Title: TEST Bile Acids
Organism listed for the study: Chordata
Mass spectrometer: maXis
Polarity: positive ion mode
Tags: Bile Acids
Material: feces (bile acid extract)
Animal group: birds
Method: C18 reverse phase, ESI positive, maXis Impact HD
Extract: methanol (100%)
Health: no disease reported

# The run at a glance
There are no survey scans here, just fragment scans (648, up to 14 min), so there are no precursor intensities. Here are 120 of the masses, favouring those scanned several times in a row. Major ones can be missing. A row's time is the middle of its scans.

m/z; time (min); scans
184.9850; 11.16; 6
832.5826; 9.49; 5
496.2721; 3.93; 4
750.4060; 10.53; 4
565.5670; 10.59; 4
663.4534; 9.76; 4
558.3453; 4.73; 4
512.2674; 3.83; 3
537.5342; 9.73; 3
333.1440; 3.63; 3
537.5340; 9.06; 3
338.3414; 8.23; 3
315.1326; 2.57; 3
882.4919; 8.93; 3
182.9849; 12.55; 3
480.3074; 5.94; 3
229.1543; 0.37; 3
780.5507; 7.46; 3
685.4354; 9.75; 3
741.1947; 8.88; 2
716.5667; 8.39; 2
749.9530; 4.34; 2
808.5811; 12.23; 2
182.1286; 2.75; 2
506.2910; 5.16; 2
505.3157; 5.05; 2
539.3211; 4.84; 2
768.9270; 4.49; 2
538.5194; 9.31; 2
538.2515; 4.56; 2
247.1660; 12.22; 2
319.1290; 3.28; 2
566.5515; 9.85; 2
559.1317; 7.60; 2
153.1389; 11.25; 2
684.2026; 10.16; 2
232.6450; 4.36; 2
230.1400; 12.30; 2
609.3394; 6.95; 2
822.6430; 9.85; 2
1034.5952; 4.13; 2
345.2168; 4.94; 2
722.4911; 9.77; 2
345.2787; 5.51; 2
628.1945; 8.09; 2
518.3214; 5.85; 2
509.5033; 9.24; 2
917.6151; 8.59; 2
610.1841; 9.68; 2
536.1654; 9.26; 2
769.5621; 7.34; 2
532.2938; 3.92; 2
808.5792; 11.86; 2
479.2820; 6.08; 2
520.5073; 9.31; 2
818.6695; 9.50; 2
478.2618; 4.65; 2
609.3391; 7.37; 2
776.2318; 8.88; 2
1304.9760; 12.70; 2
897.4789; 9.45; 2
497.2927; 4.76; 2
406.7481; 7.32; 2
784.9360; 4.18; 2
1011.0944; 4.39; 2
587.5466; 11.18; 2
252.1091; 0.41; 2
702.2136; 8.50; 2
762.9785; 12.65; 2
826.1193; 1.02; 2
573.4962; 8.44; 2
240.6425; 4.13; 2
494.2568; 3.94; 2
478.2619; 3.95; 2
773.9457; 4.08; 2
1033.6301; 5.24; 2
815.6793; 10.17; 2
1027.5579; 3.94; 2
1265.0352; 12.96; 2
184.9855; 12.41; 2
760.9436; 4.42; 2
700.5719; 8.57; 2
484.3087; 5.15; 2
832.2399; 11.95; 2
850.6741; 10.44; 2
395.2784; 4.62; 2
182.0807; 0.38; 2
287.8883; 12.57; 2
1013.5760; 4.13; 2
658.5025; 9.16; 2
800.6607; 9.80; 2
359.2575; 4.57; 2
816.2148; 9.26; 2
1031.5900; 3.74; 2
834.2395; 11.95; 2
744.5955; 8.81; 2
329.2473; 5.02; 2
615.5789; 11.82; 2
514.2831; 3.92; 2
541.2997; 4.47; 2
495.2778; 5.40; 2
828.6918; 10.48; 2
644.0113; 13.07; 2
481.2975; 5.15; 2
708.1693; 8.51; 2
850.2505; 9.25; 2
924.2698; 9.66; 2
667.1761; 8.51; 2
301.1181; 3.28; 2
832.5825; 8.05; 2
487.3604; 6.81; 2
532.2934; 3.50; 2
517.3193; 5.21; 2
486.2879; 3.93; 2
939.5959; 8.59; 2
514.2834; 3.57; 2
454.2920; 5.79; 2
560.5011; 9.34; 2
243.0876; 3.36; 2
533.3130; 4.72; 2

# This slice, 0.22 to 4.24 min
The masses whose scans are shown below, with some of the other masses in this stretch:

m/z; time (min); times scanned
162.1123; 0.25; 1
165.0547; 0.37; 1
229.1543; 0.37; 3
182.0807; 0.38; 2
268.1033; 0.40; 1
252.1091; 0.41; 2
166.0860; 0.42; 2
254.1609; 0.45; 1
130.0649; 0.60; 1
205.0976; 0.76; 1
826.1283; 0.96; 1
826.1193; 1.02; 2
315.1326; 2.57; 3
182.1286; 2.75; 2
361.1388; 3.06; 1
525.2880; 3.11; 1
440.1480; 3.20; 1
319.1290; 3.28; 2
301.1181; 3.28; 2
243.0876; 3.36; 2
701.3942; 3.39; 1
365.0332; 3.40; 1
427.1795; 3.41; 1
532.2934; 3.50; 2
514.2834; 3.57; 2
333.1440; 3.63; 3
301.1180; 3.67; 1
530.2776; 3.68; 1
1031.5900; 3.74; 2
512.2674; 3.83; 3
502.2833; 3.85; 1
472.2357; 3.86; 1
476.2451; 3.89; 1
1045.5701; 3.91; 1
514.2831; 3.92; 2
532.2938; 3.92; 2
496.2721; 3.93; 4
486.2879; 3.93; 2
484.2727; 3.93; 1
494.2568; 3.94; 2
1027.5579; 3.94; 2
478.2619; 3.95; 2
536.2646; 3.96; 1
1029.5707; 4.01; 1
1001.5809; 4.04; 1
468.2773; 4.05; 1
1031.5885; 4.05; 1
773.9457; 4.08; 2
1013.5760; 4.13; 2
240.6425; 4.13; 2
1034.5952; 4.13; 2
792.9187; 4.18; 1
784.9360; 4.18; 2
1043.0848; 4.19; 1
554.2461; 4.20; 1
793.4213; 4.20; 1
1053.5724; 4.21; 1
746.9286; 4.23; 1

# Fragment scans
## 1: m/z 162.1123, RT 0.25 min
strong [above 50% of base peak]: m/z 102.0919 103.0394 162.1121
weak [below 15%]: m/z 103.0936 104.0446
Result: Composition C7H16NO3+; not identified further. Confidence 1.00.
Annotated peaks: 162.1121: C7H16NO3+ precursor; 103.0394: C4H7O3+; 102.0919: C5H12NO+

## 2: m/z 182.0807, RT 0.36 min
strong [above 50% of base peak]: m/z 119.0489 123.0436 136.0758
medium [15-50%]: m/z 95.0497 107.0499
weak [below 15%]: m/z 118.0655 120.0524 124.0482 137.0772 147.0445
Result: [M+H]+ of C9H11NO3. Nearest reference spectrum Tyrosine, NC(Cc1ccc(O)cc1)C(=O)O; the fit is partial, so an isomer is as likely. Alternative with the same formula: o-Tyrosine (NC(Cc1ccccc1O)C(=O)O).
Annotated peaks: 147.0445: C9H7O2+; 136.0758: C8H10NO+; 123.0436: C7H7O2+; 119.0489: C8H7O+; 107.0499: C7H7O+; 95.0497: C6H7O+

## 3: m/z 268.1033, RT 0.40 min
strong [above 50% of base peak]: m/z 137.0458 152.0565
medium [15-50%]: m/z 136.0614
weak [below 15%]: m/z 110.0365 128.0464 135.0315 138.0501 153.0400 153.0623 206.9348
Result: C10H14N5O4+; most likely C10H13N5O4 as [M+H]+. No structure assigned. Confidence 0.96. Likely class: Purine nucleosides.
Annotated peaks: 153.0400: C5H5N4O2+; 152.0565: C5H6N5O+; 137.0458: C5H5N4O+; 136.0614: C5H6N5+
Chance of each structure for C10H13N5O4 [M+H]+: 2'-Deoxyguanosine, N=c1nc(O)c2ncn(C3CC(O)C(CO)O3)c2[nH]1, p=0.14; other, p=0.86

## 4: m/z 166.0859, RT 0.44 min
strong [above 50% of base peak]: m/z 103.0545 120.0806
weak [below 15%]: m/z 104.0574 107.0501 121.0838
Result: [M+H]+ of C9H11NO2: Phenylalanine, NC(Cc1ccccc1)C(=O)O. Confidence 0.93. Likely class: Carboxylic acids and derivatives.
Annotated peaks: 120.0806: C8H10N+ phenylalanine immonium; 103.0545: C8H7+
Chance of each structure for C9H11NO2 [M+H]+: Phenylalanine, NC(Cc1ccccc1)C(=O)O, p=0.93; other, p=0.07

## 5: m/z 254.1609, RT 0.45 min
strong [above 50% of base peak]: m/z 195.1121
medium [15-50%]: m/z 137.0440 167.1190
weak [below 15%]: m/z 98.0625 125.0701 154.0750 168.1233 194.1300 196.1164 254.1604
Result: Tentatively Verpacamide A, NC(N)=NCCCC1NC(=O)C2CCCN2C1=O or a related isomer (C11H19N5O2, [M+H]+). Confidence 0.55. Likely class: Carboxylic acids and derivatives. This scan alone may not settle the call.
Annotated peaks: 254.1604: C11H20N5O2+ precursor; 195.1121: C10H15N2O2+; 125.0701: C6H9N2O+

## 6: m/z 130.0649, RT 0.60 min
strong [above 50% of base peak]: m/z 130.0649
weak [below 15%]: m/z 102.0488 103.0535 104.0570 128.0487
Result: Composition C9H8N+; not identified further.

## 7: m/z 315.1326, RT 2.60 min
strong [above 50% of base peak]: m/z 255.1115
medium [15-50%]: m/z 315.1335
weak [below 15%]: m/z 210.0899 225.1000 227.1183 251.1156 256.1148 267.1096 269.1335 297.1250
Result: Ion formula probably C17H19N2O4+. This spectrum alone may not be enough to confirm it. Confidence 0.66.
Annotated peaks: 315.1335: C17H19N2O4+ precursor; 255.1115: C15H15N2O2+; 227.1183: C14H15N2O+
Chance of each structure for C17H18N2O4 [M+H]+: DMCM, CCc1c(C(=O)OC)ncc2[nH]c3cc(OC)c(OC)cc3c12, p=0.11; other, p=0.89

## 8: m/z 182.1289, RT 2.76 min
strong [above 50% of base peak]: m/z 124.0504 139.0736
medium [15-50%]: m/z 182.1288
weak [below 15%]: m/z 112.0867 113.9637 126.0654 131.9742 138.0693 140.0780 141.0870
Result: Ion formula probably C9H16N3O+. This spectrum alone may not be enough to confirm it. Confidence 0.80.
Annotated peaks: 182.1288: C9H16N3O+ precursor; 139.0736: C6H9N3O+•; 126.0654: C5H8N3O+; 124.0504: C5H6N3O+; 112.0867: C5H10N3+

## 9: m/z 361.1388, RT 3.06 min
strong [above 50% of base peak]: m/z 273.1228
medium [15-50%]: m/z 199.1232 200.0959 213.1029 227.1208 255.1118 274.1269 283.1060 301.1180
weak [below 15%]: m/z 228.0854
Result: C18H21N2O6+; most likely C18H20N2O6 as [M+H]+. No structure assigned. Confidence 0.94.
Annotated peaks: 301.1180: C16H17N2O4+; 283.1060: C16H15N2O3+; 273.1228: C15H17N2O3+; 255.1118: C15H15N2O2+; 228.0854: C10H14NO5+; 213.1029: C13H13N2O+; 199.1232: C13H15N2+
Chance of each structure for C18H20N2O6 [M+H]+: CC1=C(CCC(=O)O)C(=Cc2[nH]c(C=O)c(C)c2CCC(=O)O)NC1=O (in silico), p=0.09; Cc1c(-c2[nH]c(C=O)c(CCC(=O)O)c2C)[nH]c(C=O)c1CCC(=O)O (in silico), p=0.03; Cc1c(C=O)[nH]c(-c2[nH]c(C=O)c(C)c2CCC(=O)O)c1CCC(=O)O (in silico), p=0.03; other, p=0.85

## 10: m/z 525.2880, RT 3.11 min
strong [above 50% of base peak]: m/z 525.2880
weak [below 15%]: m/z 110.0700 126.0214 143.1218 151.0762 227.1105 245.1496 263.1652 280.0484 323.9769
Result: Ion formula probably C22H46NaO12+. This ion alone may not settle the call.

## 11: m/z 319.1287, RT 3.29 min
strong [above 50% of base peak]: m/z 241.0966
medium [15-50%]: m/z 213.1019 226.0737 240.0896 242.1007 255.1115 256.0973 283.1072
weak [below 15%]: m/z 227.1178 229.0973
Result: C16H19N2O5+; most likely C16H18N2O5 as [M+H]+. No structure assigned. Confidence 0.94.
Annotated peaks: 283.1072: C16H15N2O3+; 256.0973: C15H14NO3+; 255.1115: C15H15N2O2+; 241.0966: C14H13N2O2+; 240.0896: C14H12N2O2+•; 229.0973: C13H13N2O2+; 227.1178: C14H15N2O+; 226.0737: C13H10N2O2+•; 213.1019: C13H13N2O+
Chance of each structure for C16H18N2O5 [M+H]+: C=CC1=C(C)C(O)(C=C2NC(=O)C(CCC(=O)O)=C2C)NC1=O, p=0.10; C=CC1=C(C)C(=O)NC1(O)C=C1NC(=O)C(CCC(=O)O)=C1C, p=0.08; C=CC1=C(C)C(=O)NC1=CC1(O)NC(=O)C(CCC(=O)O)=C1C, p=0.05; other, p=0.77

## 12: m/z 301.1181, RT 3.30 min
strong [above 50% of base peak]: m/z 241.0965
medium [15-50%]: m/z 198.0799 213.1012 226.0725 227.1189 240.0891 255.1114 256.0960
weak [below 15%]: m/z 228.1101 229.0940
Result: Appears at about the same time as scan 11, and the two masses fit one molecule, C16H18N2O5, as [M+H]+ there and [M+H-H2O]+ here. The ion is then C16H17N2O4+.
Annotated peaks: 256.0960: C15H14NO3+; 255.1114: C15H15N2O2+; 241.0965: C14H13N2O2+; 240.0891: C14H12N2O2+•; 226.0725: C13H10N2O2+•; 213.1012: C13H13N2O+

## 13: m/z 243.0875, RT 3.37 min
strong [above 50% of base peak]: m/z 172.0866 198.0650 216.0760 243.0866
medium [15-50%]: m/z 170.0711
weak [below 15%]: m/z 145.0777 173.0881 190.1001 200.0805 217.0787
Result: Level 2: lumichrome | C12H10N4O2 | [M+H]+ | Cc1cc2nc3[nH]c(=O)[nH]c(=O)c3nc2cc1C. Class: Organoheterocyclic compounds / Pteridines and derivatives.
Annotated peaks: 243.0866: C12H11N4O2+ precursor; 216.0760: C11H10N3O2+; 198.0650: C11H8N3O+; 172.0866: C10H10N3+; 170.0711: C10H8N3+

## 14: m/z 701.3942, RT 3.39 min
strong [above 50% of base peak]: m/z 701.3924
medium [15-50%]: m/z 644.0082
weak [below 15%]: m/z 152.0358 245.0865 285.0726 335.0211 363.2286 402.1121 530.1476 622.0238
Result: Ion formula probably C30H62NaO16+. This ion alone may not settle the call.

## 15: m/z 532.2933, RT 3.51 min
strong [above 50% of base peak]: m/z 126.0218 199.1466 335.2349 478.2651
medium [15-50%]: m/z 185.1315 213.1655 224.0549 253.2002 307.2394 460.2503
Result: Ion formula probably C26H46NO8S+. This ion alone may not settle the call.

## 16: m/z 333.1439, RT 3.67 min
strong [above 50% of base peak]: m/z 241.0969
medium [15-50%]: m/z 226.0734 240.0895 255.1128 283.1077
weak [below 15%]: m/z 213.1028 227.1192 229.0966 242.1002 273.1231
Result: C17H21N2O5+; most likely C17H20N2O5 as [M+H]+. No structure assigned. Confidence 0.94.
Annotated peaks: 283.1077: C16H15N2O3+; 273.1231: C15H17N2O3+; 255.1128: C15H15N2O2+; 241.0969: C14H13N2O2+; 240.0895: C14H12N2O2+•; 229.0966: C13H13N2O2+; 226.0734: C13H10N2O2+•; 213.1028: C13H13N2O+

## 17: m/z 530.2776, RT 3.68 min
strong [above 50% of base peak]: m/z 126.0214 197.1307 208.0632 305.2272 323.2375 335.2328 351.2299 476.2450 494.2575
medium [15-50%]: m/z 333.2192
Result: C26H44NO8S+; most likely C26H43NO8S as [M+H]+. No structure assigned. Confidence 0.75. Likely class: Steroids and steroid derivatives.
Annotated peaks: 494.2575: C26H40NO6S+; 476.2450: C26H38NO5S+; 351.2299: C24H31O2+; 333.2192: C24H29O+; 323.2375: C23H31O+; 305.2272: C23H29+; 208.0632: C7H14NO4S+; 126.0214: C2H8NO3S+

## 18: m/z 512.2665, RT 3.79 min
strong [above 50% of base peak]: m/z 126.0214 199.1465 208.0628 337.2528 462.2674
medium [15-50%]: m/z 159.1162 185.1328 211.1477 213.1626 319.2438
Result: Composition C26H42NO7S+; not identified further. Confidence 0.95.
Annotated peaks: 337.2528: C24H33O+; 319.2438: C21H35S+; 213.1626: C16H21+; 211.1477: C16H19+; 208.0628: C7H14NO4S+; 185.1328: C14H17+; 159.1162: C12H15+; 126.0214: C2H8NO3S+

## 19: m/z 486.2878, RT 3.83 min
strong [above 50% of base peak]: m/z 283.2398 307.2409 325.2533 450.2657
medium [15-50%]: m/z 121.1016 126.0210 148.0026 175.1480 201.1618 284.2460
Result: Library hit: CC(CC(=O)NCCS(=O)(=O)O)C1CCC2C3C(O)CC4CC(O)CCC4(C)C3CCC12C; C25H43NO6S; [M+H]+.
Annotated peaks: 450.2657: C25H40NO4S+; 325.2533: C23H33O+; 307.2409: C23H31+; 175.1480: C13H19+; 126.0210: C2H8NO3S+; 121.1016: C9H13+

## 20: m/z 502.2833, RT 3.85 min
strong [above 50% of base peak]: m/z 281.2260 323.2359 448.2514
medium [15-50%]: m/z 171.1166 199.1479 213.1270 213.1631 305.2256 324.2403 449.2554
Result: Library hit: CC(CC(=O)NCCS(=O)(=O)O)C1CCC2C3C(O)CC4CC(O)CCC4(C)C3CC(O)C12C; C25H43NO7S; [M+H]+.
Annotated peaks: 448.2514: C25H38NO4S+; 323.2359: C23H31O+; 305.2256: C23H29+; 213.1631: C16H21+; 213.1270: C15H17O+; 199.1479: C15H19+; 171.1166: C13H15+

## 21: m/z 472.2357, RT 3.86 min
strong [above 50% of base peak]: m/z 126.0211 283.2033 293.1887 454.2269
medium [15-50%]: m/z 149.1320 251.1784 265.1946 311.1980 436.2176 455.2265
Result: Ion formula probably C23H38NO7S+. Confidence 0.80.
Annotated peaks: 454.2269: C23H36NO6S+; 293.1887: C21H25O+; 265.1946: C20H25+; 251.1784: C19H23+; 149.1320: C11H17+; 126.0211: C2H8NO3S+

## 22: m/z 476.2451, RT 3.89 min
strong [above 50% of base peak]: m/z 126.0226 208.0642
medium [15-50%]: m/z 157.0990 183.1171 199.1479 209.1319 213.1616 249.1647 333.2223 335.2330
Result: Composition C26H38NO5S+; not identified further. Confidence 0.97.
Annotated peaks: 333.2223: C24H29O+; 209.1319: C16H17+; 208.0642: C7H14NO4S+; 199.1479: C15H19+; 183.1171: C14H15+; 126.0226: C2H8NO3S+

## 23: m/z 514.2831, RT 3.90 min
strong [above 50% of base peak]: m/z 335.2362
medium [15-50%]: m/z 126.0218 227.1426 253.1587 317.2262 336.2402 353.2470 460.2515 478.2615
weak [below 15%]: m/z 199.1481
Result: Composition C26H44NO7S+; not identified further. Confidence 1.00. Likely class: Steroids and steroid derivatives.
Annotated peaks: 478.2615: C26H40NO5S+; 460.2515: C26H38NO4S+; 353.2470: C24H33O2+; 335.2362: C24H31O+; 317.2262: C24H29+; 253.1587: C18H21O+; 227.1426: C16H19O+; 199.1481: C15H19+; 126.0218: C2H8NO3S+

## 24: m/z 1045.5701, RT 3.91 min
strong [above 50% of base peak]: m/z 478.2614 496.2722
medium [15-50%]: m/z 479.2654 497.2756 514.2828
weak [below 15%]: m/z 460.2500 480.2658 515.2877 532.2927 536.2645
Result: Ion formula probably C52H89N2O15S2+. This ion alone may not settle the call. Confidence 0.84.
Annotated peaks: 478.2614: C26H40NO5S+; 460.2500: C26H38NO4S+

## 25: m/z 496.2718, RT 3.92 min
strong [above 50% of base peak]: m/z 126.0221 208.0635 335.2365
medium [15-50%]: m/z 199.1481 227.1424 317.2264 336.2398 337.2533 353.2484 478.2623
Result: Composition C26H42NO6S+; not identified further. Confidence 1.00.
Annotated peaks: 478.2623: C26H40NO5S+; 353.2484: C24H33O2+; 337.2533: C24H33O+; 335.2365: C24H31O+; 317.2264: C24H29+; 227.1424: C16H19O+; 208.0635: C7H14NO4S+; 199.1481: C15H19+; 126.0221: C2H8NO3S+

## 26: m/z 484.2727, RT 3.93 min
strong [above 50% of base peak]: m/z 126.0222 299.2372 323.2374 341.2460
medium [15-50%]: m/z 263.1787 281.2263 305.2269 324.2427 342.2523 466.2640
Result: C25H42NO6S+; most likely C25H41NO6S as [M+H]+. No structure assigned. Confidence 0.76. Likely class: Steroids and steroid derivatives.
Annotated peaks: 341.2460: C23H33O2+; 323.2374: C23H31O+; 305.2269: C23H29+; 299.2372: C21H31O+; 281.2263: C21H29+; 263.1787: C20H23+; 126.0222: C2H8NO3S+
Chance of each structure for C25H41NO6S [M+H]+: CC(CC(=O)NCCS(=O)(=O)O)C1CCC2C3C(O)CC4CC(=O)CCC4(C)C3CCC12C (in silico), p=0.10; CC12CCC3C(C(O)CC4CC(=O)CCC43C)C1CCC2CCCC(=O)NCCS(=O)(=O)O, p=0.03; CC(CC(=O)NCCS(=O)(=O)O)C1CCC2C3C=CC4CC(O)CCC4(C)C3CC(O)C12C (in silico), p=0.03; other, p=0.84

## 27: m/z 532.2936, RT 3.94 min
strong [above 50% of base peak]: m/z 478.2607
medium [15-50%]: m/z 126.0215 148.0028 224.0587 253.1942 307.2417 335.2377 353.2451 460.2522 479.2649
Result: C26H46NO8S+; most likely C26H45NO8S as [M+H]+. No structure assigned. Confidence 0.91. Likely class: Steroids and steroid derivatives.
Annotated peaks: 478.2607: C26H40NO5S+; 460.2522: C26H38NO4S+; 335.2377: C24H31O+; 307.2417: C23H31+; 253.1942: C19H25+; 224.0587: C7H14NO5S+; 126.0215: C2H8NO3S+
Chance of each structure for C26H45NO8S [M+H]+: CC(CC(O)C(=O)NCCS(=O)(=O)O)C1CCC2C3C(O)CC4CC(O)CCC4(C)C3CC(O)C12C, p=0.45; CC(CC(O)C(=O)NCCS(=O)(=O)O)C1CC(O)C2C3C(O)CC4CC(O)CCC4(C)C3CCC12C, p=0.07; other, p=0.48

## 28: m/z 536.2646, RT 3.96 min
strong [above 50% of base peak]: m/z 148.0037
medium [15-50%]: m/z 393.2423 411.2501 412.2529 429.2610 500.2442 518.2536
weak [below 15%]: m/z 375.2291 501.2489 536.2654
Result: Level 3: C26H43NO7S | [M+Na]+ | CC(CCC(=O)NCCS(=O)(=O)O)C1CCC2C3C(O)CC4CC(=O)CCC4(C)C3CC(O)C12C or isomer Alternative with the same formula: CC(C=CC(=O)NCCS(=O)(=O)O)C1CCC2C3C(O)C(O)C4CC(O)CCC4(C)C3CCC12C.
Annotated peaks: 536.2654: C26H43NNaO7S+ precursor; 518.2536: C26H41NNaO6S+; 411.2501: C24H36NaO4+; 393.2423: C21H38NaO3S+; 148.0037: C2H7NNaO3S+

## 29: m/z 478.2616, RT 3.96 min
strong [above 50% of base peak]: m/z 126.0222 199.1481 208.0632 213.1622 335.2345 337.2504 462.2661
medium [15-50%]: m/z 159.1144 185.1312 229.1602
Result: Tentatively CC(CCC(=O)NCCS(=O)(=O)O)C1CCC2C3C(O)CC4CC(=O)CCC4(C)C3CC(O)C12C or a related isomer (C26H43NO7S, [M+H-2H2O]+). Confidence 0.57.
Annotated peaks: 337.2504: C24H33O+; 208.0632: C7H14NO4S+; 199.1481: C15H19+; 126.0222: C2H8NO3S+

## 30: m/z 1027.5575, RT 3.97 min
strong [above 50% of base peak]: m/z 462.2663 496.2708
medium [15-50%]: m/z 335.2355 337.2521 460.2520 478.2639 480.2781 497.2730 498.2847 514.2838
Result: Comes out with scan 28, and the two masses fit one molecule, C26H43NO7S, as [M+Na]+ there and [2M+H]+ here. That would make the ion C52H87N2O14S2+.
Annotated peaks: 462.2663: C26H40NO4S+

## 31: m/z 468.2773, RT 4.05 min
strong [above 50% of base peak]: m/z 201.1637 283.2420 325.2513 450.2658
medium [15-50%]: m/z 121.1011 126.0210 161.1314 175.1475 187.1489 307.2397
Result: Level 2: C25H43NO6S | [M+H-H2O]+ | CC(CC(=O)NCCS(=O)(=O)O)C1CCC2C3C(O)CC4CC(O)CCC4(C)C3CCC12C.
Annotated peaks: 450.2658: C25H40NO4S+; 325.2513: C23H33O+; 283.2420: C21H31+; 201.1637: C15H21+; 175.1475: C13H19+; 161.1314: C12H17+; 126.0210: C2H8NO3S+; 121.1011: C9H13+

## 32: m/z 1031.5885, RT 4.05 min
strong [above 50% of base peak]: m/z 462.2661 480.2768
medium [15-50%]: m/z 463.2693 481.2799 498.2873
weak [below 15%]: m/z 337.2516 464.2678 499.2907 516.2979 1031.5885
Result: Composition C52H91N2O14S2+; not identified further. Confidence 1.00. Likely class: Steroids and steroid derivatives.
Annotated peaks: 1031.5885: C52H91N2O14S2+ precursor; 462.2661: C26H40NO4S+

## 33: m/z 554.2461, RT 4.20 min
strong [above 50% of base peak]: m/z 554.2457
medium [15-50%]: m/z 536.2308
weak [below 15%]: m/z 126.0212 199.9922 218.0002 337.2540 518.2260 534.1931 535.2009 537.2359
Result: Mass differences fit 2 H2O to 518.2260.

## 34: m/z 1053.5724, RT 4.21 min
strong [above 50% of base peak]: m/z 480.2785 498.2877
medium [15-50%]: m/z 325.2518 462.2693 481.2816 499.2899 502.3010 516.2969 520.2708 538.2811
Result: Composition C52H90N2NaO14S2+; not identified further. Confidence 0.97.

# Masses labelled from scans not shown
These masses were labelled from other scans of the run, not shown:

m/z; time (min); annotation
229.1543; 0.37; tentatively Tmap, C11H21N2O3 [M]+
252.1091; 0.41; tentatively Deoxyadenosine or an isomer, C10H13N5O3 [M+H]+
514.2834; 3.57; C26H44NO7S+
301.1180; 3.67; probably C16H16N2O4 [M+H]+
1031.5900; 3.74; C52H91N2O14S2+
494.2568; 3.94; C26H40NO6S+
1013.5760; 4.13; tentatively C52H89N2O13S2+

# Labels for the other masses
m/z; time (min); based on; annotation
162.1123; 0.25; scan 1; C7H16NO3+
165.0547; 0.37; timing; probably [M+H-NH3]+ of the molecule that gives 182.0807 (tentatively Tyrosine or an isomer)
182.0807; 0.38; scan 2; tentatively Tyrosine or an isomer, C9H11NO3 [M+H]+
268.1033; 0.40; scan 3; probably C10H13N5O4 [M+H]+
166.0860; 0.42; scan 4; Phenylalanine, C9H11NO2 [M+H]+
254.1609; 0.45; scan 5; tentatively Verpacamide A or an isomer, C11H19N5O2 [M+H]+
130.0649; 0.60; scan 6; probably C9H8N+
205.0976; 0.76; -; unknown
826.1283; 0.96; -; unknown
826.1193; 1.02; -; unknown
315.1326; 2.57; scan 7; tentatively C17H19N2O4+
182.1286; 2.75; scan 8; tentatively C9H16N3O+
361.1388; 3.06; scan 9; probably C18H20N2O6 [M+H]+
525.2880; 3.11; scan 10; tentatively C22H46NaO12+
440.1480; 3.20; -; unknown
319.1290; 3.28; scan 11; probably C16H18N2O5 [M+H]+
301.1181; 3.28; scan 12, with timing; probably [M+H-H2O]+ of the molecule that gives 319.1290 (C16H18N2O5)
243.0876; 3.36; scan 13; putatively lumichrome, C12H10N4O2 [M+H]+
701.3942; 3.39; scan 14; tentatively C30H62NaO16+
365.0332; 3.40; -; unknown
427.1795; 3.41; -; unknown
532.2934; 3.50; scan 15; tentatively C26H46NO8S+
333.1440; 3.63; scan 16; probably C17H20N2O5 [M+H]+
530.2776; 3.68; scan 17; probably C26H43NO8S [M+H]+
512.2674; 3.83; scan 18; C26H42NO7S+
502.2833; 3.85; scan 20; putatively CC(CC(=O)NCCS(=O)(=O)O)C1CCC2C3C(O)CC4CC(O)CCC4(C)C3CC(O)C12C, C25H43NO7S [M+H]+
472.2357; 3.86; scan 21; tentatively C23H38NO7S+
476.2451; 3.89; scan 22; C26H38NO5S+
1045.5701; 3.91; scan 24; tentatively C52H89N2O15S2+
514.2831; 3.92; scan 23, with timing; probably [M+H]+ of the molecule that gives 536.2646 (C26H43NO7S)
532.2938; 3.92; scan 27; probably C26H45NO8S [M+H]+
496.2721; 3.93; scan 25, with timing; probably [M+H-H2O]+ of the molecule that gives 478.2619 (C26H43NO7S)
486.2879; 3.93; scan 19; putatively CC(CC(=O)NCCS(=O)(=O)O)C1CCC2C3C(O)CC4CC(O)CCC4(C)C3CCC12C, C25H43NO6S [M+H]+
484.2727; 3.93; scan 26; probably C25H41NO6S [M+H]+
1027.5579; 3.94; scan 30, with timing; probably [2M+H]+ of the molecule that gives 536.2646 (C26H43NO7S)
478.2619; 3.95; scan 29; tentatively CC(CCC(=O)NCCS(=O)(=O)O)C1CCC2C3C(O)CC4CC(=O)CCC4(C)C3CC(O)C12C or an isomer, C26H43NO7S [M+H-2H2O]+
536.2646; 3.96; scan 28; tentatively CC(CCC(=O)NCCS(=O)(=O)O)C1CCC2C3C(O)CC4CC(=O)CCC4(C)C3CC(O)C12C or an isomer, C26H43NO7S [M+Na]+
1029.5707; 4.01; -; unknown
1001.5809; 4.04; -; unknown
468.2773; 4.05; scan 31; putatively CC(CC(=O)NCCS(=O)(=O)O)C1CCC2C3C(O)CC4CC(O)CCC4(C)C3CCC12C, C25H43NO6S [M+H-H2O]+
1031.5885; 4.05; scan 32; C52H91N2O14S2+
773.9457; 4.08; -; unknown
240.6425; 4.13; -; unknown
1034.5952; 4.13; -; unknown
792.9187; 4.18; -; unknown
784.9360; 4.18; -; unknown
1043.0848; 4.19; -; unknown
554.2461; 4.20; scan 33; unknown
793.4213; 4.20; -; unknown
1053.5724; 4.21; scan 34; C52H90N2NaO14S2+
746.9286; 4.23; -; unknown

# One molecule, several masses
- At 0.38 min, 2 masses probably come from one molecule, tentatively Tyrosine or an isomer (C9H11NO3): 182.0807 [M+H]+ and 165.0547 [M+H-NH3]+.
- At 3.28 min, 2 masses probably come from one molecule, C16H18N2O5: 319.1290 [M+H]+ and 301.1181 [M+H-H2O]+.
- At 3.95 min, 2 masses probably come from one molecule, tentatively CC(CCC(=O)NCCS(=O)(=O)O)C1CCC2C3C(O)CC4CC(=O)CCC4(C)C3CC(O)C12C or an isomer (C26H43NO7S): 478.2619 [M+H-2H2O]+ and 496.2721 [M+H-H2O]+.
- At 3.96 min, 3 masses probably come from one molecule, tentatively CC(CCC(=O)NCCS(=O)(=O)O)C1CCC2C3C(O)CC4CC(=O)CCC4(C)C3CC(O)C12C or an isomer (C26H43NO7S): 536.2646 [M+Na]+, 514.2831 [M+H]+ and 1027.5579 [2M+H]+.